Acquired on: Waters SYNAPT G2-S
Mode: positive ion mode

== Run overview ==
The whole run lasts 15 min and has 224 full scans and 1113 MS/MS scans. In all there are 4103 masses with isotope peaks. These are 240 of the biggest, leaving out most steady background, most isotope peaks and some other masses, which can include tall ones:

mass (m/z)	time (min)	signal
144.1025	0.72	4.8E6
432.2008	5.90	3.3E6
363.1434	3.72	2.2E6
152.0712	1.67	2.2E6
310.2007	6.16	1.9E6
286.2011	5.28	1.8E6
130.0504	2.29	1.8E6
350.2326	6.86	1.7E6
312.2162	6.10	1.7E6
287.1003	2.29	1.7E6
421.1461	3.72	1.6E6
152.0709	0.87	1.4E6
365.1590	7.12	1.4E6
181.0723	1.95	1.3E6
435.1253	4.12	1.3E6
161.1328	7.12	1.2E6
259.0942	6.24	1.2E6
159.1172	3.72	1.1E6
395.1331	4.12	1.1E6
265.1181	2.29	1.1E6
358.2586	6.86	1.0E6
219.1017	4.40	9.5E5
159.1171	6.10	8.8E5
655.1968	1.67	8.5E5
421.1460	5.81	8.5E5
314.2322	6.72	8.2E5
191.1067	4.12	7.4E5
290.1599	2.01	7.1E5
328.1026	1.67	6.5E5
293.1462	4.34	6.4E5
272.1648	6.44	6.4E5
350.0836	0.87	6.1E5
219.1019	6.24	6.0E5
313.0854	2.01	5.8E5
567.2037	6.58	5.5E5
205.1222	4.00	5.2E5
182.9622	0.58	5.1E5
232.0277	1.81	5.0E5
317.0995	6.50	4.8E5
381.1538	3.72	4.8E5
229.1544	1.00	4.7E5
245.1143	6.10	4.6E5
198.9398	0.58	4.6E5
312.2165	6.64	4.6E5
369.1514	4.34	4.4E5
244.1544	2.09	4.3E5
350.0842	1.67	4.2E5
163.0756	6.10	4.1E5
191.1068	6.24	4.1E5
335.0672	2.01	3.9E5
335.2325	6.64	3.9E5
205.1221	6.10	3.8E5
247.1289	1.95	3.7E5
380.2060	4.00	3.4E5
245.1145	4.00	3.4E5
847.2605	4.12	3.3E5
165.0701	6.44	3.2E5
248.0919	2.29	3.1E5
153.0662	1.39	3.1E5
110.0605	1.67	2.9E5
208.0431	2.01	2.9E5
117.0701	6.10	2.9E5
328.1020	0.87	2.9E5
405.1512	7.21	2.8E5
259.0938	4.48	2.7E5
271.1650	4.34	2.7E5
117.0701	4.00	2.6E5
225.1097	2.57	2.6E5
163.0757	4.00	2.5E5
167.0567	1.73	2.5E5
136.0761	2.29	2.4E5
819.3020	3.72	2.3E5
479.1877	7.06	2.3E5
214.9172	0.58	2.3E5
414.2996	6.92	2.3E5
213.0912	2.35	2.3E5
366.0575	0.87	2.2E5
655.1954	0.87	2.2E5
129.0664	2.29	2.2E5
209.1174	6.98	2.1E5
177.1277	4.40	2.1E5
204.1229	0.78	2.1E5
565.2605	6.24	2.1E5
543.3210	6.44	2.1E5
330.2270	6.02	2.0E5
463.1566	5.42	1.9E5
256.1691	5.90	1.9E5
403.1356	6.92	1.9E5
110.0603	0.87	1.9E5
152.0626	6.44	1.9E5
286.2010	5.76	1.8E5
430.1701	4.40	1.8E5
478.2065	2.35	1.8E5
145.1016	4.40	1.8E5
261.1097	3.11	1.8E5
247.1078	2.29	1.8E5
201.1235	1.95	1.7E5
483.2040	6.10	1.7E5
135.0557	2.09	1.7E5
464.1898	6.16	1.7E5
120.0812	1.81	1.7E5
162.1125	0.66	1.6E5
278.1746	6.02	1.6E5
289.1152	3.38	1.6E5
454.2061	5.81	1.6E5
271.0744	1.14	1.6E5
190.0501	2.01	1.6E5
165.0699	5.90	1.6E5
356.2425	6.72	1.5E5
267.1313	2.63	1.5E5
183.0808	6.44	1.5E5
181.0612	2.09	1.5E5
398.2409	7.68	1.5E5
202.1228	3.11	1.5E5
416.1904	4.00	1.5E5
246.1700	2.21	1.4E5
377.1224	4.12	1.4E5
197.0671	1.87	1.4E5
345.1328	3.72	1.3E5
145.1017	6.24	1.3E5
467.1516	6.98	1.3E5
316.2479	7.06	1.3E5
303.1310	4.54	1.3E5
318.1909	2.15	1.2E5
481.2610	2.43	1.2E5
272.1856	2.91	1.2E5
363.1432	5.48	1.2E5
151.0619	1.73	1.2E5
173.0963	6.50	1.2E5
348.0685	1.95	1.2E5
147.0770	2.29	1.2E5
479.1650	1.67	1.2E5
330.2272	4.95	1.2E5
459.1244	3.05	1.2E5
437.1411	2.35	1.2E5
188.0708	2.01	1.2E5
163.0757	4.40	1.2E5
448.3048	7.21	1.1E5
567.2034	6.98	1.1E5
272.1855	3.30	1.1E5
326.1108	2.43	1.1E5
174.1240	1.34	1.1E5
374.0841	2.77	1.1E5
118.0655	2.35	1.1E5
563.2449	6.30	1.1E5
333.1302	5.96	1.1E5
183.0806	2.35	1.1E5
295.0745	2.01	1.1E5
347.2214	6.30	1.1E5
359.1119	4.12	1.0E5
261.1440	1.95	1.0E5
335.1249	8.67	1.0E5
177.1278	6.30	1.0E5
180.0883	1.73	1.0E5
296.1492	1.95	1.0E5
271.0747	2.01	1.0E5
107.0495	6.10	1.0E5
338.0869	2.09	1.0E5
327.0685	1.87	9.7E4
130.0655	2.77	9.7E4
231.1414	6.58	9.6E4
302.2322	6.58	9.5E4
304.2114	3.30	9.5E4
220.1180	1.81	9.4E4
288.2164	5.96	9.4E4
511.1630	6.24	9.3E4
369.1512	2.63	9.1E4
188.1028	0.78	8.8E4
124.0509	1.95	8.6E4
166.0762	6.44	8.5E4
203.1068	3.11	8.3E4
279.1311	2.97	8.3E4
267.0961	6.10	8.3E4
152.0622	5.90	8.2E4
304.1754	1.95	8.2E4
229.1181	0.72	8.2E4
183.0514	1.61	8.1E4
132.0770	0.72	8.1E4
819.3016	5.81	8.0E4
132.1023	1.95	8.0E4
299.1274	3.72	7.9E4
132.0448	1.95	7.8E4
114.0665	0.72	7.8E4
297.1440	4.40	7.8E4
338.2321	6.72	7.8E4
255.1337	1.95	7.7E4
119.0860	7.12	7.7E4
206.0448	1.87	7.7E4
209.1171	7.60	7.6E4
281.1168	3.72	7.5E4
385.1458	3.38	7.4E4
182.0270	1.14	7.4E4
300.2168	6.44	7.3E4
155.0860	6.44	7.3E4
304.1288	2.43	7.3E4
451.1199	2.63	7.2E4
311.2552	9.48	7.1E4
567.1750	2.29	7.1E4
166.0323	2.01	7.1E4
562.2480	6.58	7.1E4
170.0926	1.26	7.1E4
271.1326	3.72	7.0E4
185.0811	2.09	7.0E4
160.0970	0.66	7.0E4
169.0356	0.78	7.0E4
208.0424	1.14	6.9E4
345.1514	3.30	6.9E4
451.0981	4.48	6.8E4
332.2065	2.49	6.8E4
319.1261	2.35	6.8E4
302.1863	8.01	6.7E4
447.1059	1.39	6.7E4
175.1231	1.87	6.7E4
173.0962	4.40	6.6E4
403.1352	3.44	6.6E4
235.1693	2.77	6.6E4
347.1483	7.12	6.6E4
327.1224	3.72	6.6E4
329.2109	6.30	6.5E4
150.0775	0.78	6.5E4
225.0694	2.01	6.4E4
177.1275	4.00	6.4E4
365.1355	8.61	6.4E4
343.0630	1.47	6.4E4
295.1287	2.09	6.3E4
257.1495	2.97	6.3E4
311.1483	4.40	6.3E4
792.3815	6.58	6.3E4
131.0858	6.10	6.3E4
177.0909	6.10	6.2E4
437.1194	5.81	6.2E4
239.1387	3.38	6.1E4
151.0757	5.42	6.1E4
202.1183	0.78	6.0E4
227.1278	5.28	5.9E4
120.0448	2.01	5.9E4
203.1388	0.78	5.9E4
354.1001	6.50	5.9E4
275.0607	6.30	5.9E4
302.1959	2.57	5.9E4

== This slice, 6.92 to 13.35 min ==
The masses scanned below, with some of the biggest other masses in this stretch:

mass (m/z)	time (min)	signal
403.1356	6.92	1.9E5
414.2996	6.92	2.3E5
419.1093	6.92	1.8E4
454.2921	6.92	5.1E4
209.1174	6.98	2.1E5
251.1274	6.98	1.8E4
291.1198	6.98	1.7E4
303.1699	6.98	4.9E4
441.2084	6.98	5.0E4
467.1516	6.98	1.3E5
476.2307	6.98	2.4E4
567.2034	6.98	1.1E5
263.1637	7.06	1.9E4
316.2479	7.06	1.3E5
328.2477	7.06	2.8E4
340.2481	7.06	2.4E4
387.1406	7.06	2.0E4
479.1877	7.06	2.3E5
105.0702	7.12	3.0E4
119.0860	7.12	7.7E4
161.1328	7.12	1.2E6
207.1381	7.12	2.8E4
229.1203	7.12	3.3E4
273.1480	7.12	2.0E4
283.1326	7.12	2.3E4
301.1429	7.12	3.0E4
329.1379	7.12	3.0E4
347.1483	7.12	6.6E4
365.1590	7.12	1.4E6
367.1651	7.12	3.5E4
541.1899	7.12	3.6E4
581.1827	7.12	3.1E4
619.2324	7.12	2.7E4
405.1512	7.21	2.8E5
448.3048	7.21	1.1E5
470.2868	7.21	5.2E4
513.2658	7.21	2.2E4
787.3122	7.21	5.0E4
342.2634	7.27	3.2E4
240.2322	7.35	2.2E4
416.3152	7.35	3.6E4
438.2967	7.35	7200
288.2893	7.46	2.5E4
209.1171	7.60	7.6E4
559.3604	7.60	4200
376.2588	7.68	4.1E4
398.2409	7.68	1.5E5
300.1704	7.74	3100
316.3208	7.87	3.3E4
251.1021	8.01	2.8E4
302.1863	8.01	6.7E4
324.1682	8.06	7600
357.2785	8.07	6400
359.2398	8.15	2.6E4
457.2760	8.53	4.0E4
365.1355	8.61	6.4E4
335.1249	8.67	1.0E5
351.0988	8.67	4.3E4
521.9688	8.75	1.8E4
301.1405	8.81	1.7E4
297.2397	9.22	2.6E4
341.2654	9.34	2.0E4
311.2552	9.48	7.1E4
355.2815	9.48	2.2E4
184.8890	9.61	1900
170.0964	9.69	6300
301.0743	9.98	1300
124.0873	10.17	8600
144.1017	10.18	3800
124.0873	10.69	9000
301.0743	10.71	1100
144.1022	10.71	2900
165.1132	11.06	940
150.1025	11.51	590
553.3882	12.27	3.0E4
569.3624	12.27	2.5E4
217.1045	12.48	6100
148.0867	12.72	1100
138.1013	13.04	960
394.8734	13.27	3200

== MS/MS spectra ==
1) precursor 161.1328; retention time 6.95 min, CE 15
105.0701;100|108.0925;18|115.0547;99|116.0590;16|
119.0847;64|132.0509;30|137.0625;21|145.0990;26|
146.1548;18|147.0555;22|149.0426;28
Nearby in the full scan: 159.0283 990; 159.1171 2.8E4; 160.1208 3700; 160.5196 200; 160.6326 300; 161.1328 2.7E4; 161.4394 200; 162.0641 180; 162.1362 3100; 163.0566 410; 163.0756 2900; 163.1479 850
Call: Tentative composition C12H17+. Some main peaks are unassigned, so the spectrum may be mixed.

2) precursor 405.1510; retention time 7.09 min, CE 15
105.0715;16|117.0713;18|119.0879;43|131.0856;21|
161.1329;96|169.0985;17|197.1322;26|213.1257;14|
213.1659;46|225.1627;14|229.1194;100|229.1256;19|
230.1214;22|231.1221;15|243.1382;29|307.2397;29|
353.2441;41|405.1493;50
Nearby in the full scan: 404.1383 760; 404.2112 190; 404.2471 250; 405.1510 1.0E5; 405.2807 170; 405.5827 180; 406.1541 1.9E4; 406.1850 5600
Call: Likely formula C19H26O8 ([M+Na]+, ion C19H26NaO8+). Class: Organooxygen compounds. This scan alone may not settle the call.
Candidates for C19H26O8 [M+Na]+, with the chance of each:
  CC(C)Cc1ccc(C(C)C(=O)OC2OC(C(=O)O)C(O)C(O)C2O)cc1: 43%
  other: 57%
Peak assignments:
  405.1493 C19H26NaO8+ (precursor)
  243.1382 C16H19O2+
  229.1194 C13H18NaO2+
  213.1659 C16H21+
  213.1257 C13H18NaO+
  197.1322 C15H17+
  161.1329 C12H17+
  131.0856 C10H11+
  117.0713 C9H9+

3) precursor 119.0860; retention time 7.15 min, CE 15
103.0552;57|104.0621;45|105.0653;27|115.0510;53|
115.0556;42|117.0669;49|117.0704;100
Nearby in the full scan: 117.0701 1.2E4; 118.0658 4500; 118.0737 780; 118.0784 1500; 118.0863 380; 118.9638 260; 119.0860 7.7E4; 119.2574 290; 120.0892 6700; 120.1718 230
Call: Comes out with scan 1, whose fragments include this mass, so it may be a piece formed before the scan. From this scan alone: Tentative composition C9H11+.

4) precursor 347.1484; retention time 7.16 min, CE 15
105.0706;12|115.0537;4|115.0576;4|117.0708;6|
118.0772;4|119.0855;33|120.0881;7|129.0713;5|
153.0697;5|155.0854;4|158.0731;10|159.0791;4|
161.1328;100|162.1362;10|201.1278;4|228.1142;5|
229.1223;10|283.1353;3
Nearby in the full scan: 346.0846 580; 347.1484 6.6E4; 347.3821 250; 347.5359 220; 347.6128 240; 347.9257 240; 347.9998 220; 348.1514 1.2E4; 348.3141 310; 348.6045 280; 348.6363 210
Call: Tentative composition C19H23O6+.
Peak assignments:
  229.1223 C15H17O2+
  201.1278 C14H17O+
  161.1328 C12H17+
  155.0854 C12H11+
  153.0697 C12H9+
  129.0713 C10H9+
  119.0855 C9H11+
  117.0708 C9H9+
  105.0706 C8H9+

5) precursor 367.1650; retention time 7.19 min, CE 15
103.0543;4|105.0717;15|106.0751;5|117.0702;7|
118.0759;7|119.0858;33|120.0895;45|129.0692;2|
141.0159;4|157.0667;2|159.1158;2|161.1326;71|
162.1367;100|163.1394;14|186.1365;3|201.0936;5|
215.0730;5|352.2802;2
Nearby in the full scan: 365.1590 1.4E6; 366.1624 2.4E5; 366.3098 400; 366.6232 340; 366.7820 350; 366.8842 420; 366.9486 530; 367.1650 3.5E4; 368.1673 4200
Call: Tentative composition C19H25O7+. What was isolated is the M+2 isotope of that ion.

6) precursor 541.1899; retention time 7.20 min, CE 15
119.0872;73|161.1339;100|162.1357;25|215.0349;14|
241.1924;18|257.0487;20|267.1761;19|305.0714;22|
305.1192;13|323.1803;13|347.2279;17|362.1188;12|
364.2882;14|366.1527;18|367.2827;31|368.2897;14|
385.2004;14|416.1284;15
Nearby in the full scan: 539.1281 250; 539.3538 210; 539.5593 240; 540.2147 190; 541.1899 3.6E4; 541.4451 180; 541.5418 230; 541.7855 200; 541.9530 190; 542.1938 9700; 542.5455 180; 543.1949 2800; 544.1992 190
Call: Unassigned.

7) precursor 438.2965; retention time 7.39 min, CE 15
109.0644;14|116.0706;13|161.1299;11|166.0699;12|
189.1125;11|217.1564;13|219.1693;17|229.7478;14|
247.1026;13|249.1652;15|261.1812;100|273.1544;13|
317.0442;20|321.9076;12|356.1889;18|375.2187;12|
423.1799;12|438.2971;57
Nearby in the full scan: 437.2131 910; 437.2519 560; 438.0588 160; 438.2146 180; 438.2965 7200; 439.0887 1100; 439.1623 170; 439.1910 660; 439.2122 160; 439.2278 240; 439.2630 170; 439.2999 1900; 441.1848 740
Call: Composition C26H41NNaO3+; not identified further. This ion alone may not settle the call.
Peak assignments:
  438.2971 C26H41NNaO3+ (precursor)
  261.1812 C15H26NaO2+
  217.1564 C13H22NaO+
  116.0706 C5H10NO2+
  109.0644 C7H9O+

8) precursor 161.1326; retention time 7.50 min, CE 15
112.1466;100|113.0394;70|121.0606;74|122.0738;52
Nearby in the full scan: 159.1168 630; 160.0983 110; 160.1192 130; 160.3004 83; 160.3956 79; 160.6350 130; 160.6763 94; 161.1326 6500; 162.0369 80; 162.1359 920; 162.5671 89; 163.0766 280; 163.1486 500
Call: Composition C12H17+; not identified further. This scan alone may not settle the call. Some main peaks are unassigned, so the spectrum may be mixed.

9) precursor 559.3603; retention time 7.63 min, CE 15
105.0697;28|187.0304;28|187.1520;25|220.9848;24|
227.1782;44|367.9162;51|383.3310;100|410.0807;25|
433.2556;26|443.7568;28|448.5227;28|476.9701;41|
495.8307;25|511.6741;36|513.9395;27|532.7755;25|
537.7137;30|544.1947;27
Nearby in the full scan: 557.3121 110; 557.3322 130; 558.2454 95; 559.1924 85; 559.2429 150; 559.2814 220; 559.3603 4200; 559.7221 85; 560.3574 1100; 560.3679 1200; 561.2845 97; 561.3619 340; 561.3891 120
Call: Losses from the precursor: C6H8O6 to 383.3310.

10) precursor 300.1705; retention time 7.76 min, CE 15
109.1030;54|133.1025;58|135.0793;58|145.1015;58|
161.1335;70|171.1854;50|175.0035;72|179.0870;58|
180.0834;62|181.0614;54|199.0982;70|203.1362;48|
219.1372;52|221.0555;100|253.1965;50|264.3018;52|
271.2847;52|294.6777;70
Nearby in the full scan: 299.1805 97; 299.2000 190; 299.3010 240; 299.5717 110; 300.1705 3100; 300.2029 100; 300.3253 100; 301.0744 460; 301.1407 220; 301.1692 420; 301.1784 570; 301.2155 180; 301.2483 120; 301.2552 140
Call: By mass alone: 161.1335 C12H17+, 145.1015 C11H13+.

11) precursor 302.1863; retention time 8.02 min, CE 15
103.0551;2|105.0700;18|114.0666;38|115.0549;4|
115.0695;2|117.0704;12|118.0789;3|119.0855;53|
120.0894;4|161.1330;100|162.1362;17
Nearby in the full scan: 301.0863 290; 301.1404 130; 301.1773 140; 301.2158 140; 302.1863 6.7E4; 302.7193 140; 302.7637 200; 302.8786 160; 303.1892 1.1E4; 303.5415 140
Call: Likely formula C17H23N3O2 ([M+H]+, ion C17H24N3O2+). Class: Prenol lipids.
Candidates for C17H23N3O2 [M+H]+, with the chance of each:
  CC(C)Cc1ccc(C(C)C(=O)NC2=NC(=O)CN2C)cc1: 28%
  CC(C)Cc1ccc(C(C)C(=O)N(C)Cc2ncon2)cc1: 5%
  other: 67%
Peak assignments:
  161.1330 C12H17+
  119.0855 C9H11+
  117.0704 C9H9+
  114.0666 C4H8N3O+
  105.0700 C8H9+

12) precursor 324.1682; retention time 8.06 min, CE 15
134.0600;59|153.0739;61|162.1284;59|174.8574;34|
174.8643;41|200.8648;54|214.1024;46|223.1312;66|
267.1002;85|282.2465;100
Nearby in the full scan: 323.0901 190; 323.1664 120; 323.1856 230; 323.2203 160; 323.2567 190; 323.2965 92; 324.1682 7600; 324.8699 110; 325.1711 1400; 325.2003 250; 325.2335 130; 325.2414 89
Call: Composition C17H23N3NaO2+; not identified further. This ion alone may not settle the call. Some main peaks are unassigned, so the spectrum may be mixed.

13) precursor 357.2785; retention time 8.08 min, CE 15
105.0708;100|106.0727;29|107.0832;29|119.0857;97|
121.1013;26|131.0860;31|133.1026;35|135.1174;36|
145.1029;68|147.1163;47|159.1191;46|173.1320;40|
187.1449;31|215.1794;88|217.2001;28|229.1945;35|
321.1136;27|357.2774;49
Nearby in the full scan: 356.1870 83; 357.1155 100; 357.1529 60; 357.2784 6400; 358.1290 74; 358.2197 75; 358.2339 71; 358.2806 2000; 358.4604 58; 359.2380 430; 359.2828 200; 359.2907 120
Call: Composition C24H37O2+; not identified further.
Peak assignments:
  357.2774 C24H37O2+ (precursor)
  229.1945 C17H25+
  215.1794 C16H23+
  173.1320 C13H17+
  147.1163 C11H15+
  135.1174 C10H15+
  133.1026 C10H13+
  131.0860 C10H11+
  121.1013 C9H13+
  119.0857 C9H11+
  105.0708 C8H9+

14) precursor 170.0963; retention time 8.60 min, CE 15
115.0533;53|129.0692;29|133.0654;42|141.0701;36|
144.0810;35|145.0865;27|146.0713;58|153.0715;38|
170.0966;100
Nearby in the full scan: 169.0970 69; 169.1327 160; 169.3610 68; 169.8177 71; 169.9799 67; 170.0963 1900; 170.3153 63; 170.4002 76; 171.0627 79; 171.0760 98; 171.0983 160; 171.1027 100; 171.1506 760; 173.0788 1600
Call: Composition C12H12N+; not identified further. This scan alone may not settle the call.

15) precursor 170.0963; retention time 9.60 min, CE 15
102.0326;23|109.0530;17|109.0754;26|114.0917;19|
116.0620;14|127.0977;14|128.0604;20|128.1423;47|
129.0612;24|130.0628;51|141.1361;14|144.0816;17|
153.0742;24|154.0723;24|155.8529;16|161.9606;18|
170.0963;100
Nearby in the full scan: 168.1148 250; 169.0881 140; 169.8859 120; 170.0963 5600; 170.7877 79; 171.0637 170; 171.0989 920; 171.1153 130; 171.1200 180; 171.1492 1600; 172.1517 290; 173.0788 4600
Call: Composition C12H12N+; not identified further. This scan alone may not settle the call. Some main peaks are unassigned, so the spectrum may be mixed.

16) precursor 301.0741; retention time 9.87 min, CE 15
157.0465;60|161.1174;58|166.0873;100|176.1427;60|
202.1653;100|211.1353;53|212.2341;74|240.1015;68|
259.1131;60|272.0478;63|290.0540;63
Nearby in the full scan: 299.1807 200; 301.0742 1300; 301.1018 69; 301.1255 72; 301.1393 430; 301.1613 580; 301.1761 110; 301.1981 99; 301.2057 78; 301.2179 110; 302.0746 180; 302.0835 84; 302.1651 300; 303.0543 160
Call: Composition C18H15NaOP+; not identified further. This ion alone may not settle the call. Some main peaks are unassigned, so the spectrum may be mixed. The spectrum may be mixed.

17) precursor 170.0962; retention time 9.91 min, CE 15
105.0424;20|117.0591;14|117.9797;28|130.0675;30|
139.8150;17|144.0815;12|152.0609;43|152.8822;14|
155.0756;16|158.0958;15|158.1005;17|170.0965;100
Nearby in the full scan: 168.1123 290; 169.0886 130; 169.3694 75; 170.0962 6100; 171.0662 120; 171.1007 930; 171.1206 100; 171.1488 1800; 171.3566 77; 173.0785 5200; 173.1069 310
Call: Tentative composition C12H12N+.

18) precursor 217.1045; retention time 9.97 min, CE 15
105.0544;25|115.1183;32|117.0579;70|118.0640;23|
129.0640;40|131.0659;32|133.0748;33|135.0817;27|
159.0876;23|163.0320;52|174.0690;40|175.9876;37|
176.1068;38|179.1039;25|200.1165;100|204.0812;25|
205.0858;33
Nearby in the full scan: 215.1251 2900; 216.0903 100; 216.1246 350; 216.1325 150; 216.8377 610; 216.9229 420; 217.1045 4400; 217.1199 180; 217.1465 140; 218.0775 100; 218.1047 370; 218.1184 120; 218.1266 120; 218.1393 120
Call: By mass alone: 105.0544 C4H9O3+.

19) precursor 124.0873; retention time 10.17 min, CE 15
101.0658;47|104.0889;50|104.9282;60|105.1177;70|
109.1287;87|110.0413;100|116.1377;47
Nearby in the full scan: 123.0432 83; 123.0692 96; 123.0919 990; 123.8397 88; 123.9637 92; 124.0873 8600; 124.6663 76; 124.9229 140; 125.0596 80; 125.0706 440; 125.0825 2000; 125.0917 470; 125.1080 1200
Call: Composition C6H10N3+; not identified further. This scan alone may not settle the call. Some main peaks are unassigned, so the spectrum may be mixed.

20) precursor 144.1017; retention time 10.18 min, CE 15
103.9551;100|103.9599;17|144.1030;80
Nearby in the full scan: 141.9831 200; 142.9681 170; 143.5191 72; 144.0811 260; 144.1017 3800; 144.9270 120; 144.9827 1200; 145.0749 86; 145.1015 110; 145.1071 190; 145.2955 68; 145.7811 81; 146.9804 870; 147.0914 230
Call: Tentative composition C7H14NO2+. This scan alone may not settle the call.

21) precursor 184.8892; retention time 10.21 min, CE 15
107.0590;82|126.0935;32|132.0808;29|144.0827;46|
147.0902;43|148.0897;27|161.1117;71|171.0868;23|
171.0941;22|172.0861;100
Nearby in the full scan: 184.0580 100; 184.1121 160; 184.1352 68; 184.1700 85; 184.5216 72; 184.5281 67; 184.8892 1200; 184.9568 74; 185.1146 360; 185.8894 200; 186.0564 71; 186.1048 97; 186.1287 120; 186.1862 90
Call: No annotation. The spectrum may be mixed.

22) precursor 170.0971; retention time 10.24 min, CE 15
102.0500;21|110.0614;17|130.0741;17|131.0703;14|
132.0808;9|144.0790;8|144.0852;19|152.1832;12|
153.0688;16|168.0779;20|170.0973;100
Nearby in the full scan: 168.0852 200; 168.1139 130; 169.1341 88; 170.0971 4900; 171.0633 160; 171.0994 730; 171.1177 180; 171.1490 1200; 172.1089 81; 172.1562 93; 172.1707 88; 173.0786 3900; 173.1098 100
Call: Tentative composition C12H12N+. This scan alone may not settle the call. Some main peaks are unassigned, so the spectrum may be mixed.

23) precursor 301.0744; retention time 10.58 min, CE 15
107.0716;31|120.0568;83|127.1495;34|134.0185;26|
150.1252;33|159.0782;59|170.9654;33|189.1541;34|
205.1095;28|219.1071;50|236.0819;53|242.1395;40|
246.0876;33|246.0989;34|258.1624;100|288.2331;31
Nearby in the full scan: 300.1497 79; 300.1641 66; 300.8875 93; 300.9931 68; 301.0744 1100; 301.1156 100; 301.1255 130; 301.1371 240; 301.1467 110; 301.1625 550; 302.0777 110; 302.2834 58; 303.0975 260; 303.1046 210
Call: Composition C18H15NaOP+; not identified further. This ion alone may not settle the call. Some main peaks are unassigned, so the spectrum may be mixed. The spectrum may be mixed.

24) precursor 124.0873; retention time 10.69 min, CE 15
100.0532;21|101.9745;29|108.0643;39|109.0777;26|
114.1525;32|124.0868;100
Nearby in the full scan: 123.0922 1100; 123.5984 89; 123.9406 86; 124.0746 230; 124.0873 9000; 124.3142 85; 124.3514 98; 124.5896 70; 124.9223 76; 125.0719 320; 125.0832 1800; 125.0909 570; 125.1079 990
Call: Tentative composition C6H10N3+. This scan alone may not settle the call. Some main peaks are unassigned, so the spectrum may be mixed.

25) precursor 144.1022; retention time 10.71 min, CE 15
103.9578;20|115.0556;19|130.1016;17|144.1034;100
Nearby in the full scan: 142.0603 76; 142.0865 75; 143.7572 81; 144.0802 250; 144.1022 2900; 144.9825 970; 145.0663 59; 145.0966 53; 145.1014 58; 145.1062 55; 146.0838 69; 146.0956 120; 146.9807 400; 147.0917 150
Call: Tentative composition C7H14NO2+.

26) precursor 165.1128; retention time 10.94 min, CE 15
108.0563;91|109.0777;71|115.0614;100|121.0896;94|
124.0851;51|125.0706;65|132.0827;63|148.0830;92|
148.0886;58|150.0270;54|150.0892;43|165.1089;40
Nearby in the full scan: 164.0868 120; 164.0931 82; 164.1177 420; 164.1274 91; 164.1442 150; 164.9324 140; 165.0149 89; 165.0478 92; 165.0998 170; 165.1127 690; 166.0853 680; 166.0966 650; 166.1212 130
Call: Tentative composition C8H13N4+. This scan alone may not settle the call. The spectrum may be mixed.

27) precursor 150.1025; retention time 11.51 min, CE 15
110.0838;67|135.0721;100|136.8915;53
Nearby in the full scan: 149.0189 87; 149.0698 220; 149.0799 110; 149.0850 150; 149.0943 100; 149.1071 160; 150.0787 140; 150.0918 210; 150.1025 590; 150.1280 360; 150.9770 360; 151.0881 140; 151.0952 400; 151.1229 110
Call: Tentative composition C8H12N3+. The spectrum may be mixed.

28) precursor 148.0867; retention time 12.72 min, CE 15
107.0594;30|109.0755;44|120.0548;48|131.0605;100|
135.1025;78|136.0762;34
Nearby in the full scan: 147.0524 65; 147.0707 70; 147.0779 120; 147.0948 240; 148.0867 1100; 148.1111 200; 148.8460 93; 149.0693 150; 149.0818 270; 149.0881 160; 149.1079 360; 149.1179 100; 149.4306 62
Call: Composition C8H10N3+; not identified further.
Peak assignments:
  131.0605 C8H7N2+ loss of NH3
  120.0548 C6H6N3+ loss of C2H4
  109.0755 C6H9N2+ loss of C2HN
  107.0594 C6H7N2+ loss of C2H3N

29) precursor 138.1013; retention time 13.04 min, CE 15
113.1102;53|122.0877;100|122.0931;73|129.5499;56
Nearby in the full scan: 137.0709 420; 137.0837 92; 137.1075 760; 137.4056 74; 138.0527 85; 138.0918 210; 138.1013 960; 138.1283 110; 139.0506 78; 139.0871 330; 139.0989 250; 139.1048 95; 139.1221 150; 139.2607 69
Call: Composition C7H12N3+; not identified further. This scan alone may not settle the call. Some main peaks are unassigned, so the spectrum may be mixed. The spectrum may be mixed.

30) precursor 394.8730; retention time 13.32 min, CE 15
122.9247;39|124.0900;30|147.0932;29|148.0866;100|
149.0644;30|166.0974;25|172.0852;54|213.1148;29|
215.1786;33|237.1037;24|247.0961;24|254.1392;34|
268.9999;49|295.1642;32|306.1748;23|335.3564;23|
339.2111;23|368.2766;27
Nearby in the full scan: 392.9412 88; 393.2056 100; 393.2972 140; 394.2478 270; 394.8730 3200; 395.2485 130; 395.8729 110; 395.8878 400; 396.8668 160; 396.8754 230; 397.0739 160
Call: Unknown.

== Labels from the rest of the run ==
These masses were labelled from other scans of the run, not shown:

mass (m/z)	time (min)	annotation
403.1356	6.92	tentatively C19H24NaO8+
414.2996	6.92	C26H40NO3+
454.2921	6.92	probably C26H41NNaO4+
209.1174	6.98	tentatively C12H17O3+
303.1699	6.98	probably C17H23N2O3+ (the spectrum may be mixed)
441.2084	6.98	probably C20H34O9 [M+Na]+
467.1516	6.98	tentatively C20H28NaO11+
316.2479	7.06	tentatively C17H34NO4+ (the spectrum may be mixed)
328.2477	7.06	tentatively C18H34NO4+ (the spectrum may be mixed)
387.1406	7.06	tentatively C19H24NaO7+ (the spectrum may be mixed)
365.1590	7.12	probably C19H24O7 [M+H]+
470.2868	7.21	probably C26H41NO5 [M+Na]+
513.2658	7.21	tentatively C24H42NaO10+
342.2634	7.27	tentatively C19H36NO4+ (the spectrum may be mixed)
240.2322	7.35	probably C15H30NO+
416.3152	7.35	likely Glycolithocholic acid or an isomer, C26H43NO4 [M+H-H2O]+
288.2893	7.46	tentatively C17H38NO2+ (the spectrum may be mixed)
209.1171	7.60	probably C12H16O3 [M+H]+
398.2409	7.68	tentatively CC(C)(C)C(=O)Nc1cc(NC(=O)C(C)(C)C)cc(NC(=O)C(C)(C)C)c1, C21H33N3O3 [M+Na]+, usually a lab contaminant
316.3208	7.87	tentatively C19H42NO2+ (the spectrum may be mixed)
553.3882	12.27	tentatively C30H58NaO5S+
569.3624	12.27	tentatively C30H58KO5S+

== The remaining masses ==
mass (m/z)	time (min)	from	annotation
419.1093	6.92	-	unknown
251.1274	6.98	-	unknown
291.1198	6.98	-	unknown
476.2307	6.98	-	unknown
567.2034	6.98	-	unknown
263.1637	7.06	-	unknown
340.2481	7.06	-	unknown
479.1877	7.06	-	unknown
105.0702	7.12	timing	probably an in-source fragment of the molecule that gives 161.1328 (tentatively C12H17+)
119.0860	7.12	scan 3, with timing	C9H11+, probably an in-source fragment of the molecule that gives 161.1328 (tentatively C12H17+)
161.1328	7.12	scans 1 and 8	tentatively C12H17+ (the spectrum may be mixed)
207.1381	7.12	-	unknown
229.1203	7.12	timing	probably an in-source fragment of the molecule that gives 405.1512 (C19H26O8)
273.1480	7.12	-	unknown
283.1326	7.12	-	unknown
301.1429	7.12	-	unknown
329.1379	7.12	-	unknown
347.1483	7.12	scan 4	tentatively C19H23O6+
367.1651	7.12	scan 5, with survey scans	probably an isotope peak of 365.1590
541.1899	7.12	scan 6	unknown
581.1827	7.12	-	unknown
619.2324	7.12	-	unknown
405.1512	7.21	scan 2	probably C19H26O8 [M+Na]+
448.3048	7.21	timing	probably [M+H]+ of the molecule that gives 470.2868 (C26H41NO5)
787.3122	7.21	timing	probably [2M+Na]+ of the molecule that gives 405.1512 (C19H26O8)
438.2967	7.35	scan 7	probably C26H41NNaO3+
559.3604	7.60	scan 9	unknown
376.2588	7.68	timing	probably [M+H]+ of the molecule that gives 398.2409 (C21H33N3O3), usually a lab contaminant
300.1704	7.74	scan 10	unknown
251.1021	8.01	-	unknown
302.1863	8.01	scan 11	probably C17H23N3O2 [M+H]+
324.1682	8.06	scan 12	probably C17H23N3NaO2+ (the spectrum may be mixed)
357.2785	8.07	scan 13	C24H37O2+
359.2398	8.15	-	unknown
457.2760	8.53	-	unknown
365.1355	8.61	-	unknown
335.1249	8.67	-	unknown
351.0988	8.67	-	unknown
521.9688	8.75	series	likely an ethoxylated polymer, in a series with steps of C2H4O
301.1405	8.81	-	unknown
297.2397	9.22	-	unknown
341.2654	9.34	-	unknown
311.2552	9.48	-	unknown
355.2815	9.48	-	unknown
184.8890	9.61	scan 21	unknown
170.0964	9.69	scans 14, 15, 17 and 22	probably C12H12N+
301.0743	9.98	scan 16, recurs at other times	probably C18H15NaOP+ (the spectrum may be mixed) (perhaps background, or a peak's tail)
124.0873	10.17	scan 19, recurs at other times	probably C6H10N3+ (the spectrum may be mixed) (perhaps background, or a peak's tail)
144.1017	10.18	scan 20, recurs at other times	tentatively C7H14NO2+ (perhaps background, or a peak's tail)
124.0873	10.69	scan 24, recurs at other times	tentatively C6H10N3+ (the spectrum may be mixed) (perhaps background, or a peak's tail)
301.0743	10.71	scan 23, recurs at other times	probably C18H15NaOP+ (the spectrum may be mixed) (perhaps background, or a peak's tail)
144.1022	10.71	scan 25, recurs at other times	tentatively C7H14NO2+ (perhaps background, or a peak's tail)
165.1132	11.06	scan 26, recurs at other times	tentatively C8H13N4+ (the spectrum may be mixed) (perhaps background, or a peak's tail)
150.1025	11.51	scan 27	tentatively C8H12N3+ (the spectrum may be mixed)
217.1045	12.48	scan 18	unknown
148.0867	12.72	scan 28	C8H10N3+
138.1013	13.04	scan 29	probably C7H12N3+ (the spectrum may be mixed)
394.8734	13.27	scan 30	unknown

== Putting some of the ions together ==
- At 7.21 min, 3 masses probably come from one molecule, C19H26O8: 405.1512 [M+Na]+, 787.3122 [2M+Na]+ and 229.1203 fragment.
- At 7.21 min, 2 masses probably come from one molecule, C26H41NO5: 470.2868 [M+Na]+ and 448.3048 [M+H]+.
- At 7.68 min, 2 masses probably come from one molecule, tentatively CC(C)(C)C(=O)Nc1cc(NC(=O)C(C)(C)C)cc(NC(=O)C(C)(C)C)c1 (C21H33N3O3), usually a lab contaminant: 398.2409 [M+Na]+ and 376.2588 [M+H]+.